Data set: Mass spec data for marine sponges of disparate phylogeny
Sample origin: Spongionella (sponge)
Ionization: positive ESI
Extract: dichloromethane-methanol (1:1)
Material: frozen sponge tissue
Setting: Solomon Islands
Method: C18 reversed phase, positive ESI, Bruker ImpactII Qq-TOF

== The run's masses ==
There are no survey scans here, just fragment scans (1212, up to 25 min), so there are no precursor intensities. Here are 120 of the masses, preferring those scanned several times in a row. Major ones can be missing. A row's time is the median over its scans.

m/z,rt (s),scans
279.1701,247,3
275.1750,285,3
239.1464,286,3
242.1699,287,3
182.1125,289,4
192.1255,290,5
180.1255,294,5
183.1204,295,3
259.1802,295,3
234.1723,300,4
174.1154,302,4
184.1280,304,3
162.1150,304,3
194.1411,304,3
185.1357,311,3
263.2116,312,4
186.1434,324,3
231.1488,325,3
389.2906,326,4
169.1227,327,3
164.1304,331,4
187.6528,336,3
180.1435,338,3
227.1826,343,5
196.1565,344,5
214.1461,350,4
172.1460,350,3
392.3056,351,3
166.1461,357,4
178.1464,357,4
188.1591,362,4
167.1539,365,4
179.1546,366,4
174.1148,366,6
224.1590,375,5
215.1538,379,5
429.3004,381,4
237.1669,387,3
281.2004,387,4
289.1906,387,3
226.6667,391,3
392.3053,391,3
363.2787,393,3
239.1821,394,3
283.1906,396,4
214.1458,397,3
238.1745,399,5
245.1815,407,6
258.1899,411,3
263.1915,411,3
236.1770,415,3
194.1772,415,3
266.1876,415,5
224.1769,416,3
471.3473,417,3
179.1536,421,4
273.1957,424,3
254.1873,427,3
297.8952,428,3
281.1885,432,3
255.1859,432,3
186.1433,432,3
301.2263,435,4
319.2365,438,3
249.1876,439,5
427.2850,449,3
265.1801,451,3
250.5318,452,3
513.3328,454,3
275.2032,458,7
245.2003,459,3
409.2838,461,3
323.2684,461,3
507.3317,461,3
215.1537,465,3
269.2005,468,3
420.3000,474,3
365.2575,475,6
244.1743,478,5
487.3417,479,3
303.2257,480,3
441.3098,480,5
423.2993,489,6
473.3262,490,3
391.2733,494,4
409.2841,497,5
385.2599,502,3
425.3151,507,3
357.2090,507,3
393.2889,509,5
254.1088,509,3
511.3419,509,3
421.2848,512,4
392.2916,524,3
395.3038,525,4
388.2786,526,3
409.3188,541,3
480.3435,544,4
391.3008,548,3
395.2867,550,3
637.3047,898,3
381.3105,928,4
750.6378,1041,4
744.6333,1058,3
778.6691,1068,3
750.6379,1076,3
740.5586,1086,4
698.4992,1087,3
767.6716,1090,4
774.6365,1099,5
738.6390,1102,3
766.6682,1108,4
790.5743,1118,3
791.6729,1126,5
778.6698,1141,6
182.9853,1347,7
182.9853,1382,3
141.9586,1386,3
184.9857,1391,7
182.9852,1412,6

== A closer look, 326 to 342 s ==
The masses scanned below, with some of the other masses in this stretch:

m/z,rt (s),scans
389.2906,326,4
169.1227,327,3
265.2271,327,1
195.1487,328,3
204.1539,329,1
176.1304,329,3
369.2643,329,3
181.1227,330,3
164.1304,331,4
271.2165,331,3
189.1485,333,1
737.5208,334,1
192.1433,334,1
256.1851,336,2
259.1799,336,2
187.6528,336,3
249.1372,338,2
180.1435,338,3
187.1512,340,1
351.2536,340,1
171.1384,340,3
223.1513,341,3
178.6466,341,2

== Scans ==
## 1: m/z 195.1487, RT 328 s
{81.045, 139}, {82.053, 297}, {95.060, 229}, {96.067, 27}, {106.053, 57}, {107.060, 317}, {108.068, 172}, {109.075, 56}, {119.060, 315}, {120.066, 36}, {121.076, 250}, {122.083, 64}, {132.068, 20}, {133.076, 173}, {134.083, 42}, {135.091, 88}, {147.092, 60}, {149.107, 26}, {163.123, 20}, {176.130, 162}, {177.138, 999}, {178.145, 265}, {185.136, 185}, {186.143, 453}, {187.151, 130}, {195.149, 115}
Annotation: Losses from the precursor: H2O to 177.138. Fragments: 177.138 C11H17N2+, 109.075 C6H9N2+, 107.060 C6H7N2+, 95.060 C5H7N2+, 81.045 C4H5N2+. Ion formula probably C11H19N2O+. (p = 0.78)

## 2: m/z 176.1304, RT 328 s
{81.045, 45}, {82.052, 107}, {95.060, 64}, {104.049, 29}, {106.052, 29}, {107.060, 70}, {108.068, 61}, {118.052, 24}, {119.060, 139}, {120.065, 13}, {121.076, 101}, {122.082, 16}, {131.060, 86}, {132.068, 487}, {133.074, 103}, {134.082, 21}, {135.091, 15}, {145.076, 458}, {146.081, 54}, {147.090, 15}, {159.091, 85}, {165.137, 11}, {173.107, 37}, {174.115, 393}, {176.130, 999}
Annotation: Losses from the precursor: C5H8 to 108.068. Low-mass fragments fit 119.060 C7H7N2+, 104.049 C7H6N+. No formula scored well. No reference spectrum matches.

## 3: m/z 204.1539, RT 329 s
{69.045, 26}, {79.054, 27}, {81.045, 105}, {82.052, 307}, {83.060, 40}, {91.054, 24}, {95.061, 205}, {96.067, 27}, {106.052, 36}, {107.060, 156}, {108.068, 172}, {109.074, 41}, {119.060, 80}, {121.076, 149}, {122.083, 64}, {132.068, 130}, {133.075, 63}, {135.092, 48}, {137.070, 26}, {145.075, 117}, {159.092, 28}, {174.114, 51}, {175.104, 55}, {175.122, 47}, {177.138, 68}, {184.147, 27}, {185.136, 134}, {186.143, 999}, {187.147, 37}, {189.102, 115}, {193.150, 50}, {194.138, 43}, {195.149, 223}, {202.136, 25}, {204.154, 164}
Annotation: Losses from the precursor: H2O to 186.143. No formula scored well. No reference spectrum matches.

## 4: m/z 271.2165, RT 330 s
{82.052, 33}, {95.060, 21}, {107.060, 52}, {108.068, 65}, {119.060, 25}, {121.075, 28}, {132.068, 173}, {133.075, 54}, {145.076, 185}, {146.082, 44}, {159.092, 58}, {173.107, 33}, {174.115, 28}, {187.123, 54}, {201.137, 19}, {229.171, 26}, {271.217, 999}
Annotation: Assigned ions: 187.123 C12H15N2+, 107.060 C6H7N2+. Likely formula C18H26N2 ([M+H]+, ion C18H27N2+). (p = 0.86)

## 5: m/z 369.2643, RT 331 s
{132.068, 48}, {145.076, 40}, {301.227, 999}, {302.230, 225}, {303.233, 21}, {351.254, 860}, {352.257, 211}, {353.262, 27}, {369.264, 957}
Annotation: Losses from the precursor: H2O to 351.254. Assigned ions: 351.254 C22H31N4+, 301.227 C19H29N2O+. Ion formula probably C22H33N4O+. (p = 0.66).
Structure candidates for C22H32N4O [M+H]+, most likely first:
  OC(CCCCCCCCCCCc1nc2ccccc2[nH]1)c1ncc[nH]1 (in silico): 15%
  none of these: 85%

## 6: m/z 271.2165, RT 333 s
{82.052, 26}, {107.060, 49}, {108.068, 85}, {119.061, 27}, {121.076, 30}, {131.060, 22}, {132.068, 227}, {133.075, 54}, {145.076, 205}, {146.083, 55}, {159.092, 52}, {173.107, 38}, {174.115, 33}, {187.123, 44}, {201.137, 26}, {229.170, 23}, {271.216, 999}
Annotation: Peaks explained: 187.123 C12H15N2+, 107.060 C6H7N2+. Likely formula C18H26N2 ([M+H]+, ion C18H27N2+). (p = 0.86)

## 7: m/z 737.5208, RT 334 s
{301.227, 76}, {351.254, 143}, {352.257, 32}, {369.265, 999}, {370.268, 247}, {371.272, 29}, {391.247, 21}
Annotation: Possibly a dimer of the ion at 369.265. Tentative formulas, best first: C41H74N2O7P+, score 0.08. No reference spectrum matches.

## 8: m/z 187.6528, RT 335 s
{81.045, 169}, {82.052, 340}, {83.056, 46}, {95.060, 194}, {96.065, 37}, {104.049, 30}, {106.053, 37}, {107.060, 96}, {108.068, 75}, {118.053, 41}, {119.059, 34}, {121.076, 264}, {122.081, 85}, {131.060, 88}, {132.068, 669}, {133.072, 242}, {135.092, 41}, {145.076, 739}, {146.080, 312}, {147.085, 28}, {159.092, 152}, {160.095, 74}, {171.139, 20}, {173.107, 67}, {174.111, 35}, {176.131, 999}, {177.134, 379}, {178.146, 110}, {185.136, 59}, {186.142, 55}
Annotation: No formula scored well. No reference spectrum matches.

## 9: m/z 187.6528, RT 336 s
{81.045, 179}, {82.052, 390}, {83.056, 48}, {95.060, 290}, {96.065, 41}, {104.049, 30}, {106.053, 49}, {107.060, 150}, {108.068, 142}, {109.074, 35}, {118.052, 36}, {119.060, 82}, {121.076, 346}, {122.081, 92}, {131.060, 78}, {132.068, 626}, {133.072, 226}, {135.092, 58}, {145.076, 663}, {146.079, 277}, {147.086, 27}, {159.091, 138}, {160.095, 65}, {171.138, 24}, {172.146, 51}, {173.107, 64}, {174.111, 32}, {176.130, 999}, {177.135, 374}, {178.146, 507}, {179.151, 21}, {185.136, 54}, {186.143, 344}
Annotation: No formula scored well. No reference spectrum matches.

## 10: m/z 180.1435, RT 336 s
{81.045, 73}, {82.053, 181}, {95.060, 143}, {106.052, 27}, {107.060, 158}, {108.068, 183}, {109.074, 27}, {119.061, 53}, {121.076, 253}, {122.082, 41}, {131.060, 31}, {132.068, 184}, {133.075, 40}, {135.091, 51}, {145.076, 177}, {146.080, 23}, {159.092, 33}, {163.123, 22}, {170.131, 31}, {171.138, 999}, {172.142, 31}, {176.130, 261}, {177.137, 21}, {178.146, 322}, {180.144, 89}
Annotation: No formula scored well. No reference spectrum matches.

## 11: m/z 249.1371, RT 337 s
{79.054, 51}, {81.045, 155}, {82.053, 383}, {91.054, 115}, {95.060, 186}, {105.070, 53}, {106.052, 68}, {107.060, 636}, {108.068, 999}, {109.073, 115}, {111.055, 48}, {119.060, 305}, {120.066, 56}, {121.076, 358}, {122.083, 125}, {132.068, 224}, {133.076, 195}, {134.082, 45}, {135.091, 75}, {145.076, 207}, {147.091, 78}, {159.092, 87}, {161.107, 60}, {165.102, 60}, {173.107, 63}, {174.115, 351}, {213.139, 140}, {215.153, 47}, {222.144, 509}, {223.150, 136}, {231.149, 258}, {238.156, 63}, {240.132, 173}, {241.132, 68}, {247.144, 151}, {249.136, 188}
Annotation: Low-mass fragments fit 105.070 C8H9+, 95.060 C5H7N2+, 91.054 C7H7+, 81.045 C4H5N2+, 79.054 C6H7+. No formula scored well. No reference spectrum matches.

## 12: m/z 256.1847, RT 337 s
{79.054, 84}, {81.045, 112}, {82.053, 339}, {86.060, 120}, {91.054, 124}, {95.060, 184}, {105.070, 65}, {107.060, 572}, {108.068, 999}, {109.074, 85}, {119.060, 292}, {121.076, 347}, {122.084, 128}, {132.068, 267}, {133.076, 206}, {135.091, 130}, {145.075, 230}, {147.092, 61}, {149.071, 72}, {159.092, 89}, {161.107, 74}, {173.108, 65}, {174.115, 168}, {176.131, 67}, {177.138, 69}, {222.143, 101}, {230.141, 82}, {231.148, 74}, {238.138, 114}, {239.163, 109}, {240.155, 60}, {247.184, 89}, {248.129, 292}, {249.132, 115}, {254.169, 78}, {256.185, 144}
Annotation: Low-mass fragments fit 95.060 C5H7N2+, 81.045 C4H5N2+, 79.054 C6H7+. No formula scored well. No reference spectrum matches.

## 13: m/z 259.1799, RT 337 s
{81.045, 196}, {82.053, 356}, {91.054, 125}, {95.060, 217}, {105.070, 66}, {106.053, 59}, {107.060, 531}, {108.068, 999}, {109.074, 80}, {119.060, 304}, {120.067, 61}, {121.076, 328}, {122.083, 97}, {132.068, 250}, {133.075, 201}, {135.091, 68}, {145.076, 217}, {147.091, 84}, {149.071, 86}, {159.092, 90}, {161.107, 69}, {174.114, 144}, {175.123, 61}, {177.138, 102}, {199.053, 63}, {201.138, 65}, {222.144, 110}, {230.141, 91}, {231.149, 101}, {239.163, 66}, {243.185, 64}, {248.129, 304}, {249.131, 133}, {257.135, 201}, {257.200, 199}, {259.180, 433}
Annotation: Assigned ions: 119.060 C7H7N2+, 107.060 C6H7N2+. Ion formula probably C16H23N2O+. (p = 0.63)

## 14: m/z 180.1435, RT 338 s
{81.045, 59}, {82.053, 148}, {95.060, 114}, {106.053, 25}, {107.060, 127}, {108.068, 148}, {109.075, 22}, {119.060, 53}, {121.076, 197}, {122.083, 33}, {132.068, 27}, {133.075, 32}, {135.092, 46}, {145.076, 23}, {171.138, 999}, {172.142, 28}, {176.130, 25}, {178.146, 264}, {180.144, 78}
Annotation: No formula scored well. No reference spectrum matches.

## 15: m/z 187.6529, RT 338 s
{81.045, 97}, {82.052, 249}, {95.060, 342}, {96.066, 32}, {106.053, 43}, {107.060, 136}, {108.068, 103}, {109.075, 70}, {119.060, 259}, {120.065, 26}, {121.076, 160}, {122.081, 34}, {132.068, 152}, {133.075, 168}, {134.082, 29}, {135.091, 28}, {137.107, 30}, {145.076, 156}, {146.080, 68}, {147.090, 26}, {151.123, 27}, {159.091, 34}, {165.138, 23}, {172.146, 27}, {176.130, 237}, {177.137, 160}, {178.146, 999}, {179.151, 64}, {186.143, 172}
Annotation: No formula scored well. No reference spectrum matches.

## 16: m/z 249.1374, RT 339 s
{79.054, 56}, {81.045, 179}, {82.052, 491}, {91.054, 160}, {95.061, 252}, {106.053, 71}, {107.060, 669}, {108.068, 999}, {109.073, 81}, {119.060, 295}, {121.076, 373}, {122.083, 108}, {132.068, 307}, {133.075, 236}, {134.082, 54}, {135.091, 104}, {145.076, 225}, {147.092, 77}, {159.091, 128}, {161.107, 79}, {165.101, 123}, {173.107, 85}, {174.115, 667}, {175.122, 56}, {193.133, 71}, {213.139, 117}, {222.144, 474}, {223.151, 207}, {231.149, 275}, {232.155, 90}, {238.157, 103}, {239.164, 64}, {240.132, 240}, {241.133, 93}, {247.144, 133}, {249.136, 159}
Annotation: Low-mass fragments fit 95.061 C5H7N2+, 91.054 C7H7+, 81.045 C4H5N2+, 79.054 C6H7+. Often a marker: 91.054 (benzyl or tropylium); isomers are possible. Tentative formulas, best first: C17H17N2+, score 0.38. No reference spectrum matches.

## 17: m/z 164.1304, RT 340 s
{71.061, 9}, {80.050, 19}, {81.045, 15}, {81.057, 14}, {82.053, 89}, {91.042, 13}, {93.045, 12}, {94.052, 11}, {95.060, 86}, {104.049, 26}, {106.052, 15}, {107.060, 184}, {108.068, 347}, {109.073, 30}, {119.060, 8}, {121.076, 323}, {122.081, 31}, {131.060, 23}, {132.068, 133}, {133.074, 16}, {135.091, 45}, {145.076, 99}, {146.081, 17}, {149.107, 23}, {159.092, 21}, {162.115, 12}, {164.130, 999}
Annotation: Losses from the precursor: C4H8 to 108.068. Low-mass fragments fit 149.107 C9H13N2+, 95.060 C5H7N2+. No formula scored well. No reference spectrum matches.

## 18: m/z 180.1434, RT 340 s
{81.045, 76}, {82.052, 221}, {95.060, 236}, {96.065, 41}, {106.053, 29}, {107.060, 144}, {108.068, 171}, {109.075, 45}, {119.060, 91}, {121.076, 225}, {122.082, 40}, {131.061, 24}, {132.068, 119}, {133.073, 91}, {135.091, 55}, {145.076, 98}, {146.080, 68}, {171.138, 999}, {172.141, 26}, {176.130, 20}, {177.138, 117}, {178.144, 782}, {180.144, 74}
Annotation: No formula scored well. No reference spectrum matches.

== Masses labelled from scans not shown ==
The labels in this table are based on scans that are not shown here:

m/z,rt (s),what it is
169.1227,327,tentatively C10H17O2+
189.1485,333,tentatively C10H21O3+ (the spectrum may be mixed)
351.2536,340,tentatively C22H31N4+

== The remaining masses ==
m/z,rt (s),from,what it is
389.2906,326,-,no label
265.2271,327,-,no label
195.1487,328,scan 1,tentatively C11H19N2O+
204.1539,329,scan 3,no label
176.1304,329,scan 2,no label
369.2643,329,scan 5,tentatively C22H33N4O+
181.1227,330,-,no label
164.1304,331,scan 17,no label
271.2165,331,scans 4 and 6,probably C18H26N2 [M+H]+
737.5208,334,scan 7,no label
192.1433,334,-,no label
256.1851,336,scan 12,no label
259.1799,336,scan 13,tentatively C16H23N2O+
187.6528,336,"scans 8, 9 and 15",no label
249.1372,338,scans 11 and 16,no label
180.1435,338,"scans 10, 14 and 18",no label
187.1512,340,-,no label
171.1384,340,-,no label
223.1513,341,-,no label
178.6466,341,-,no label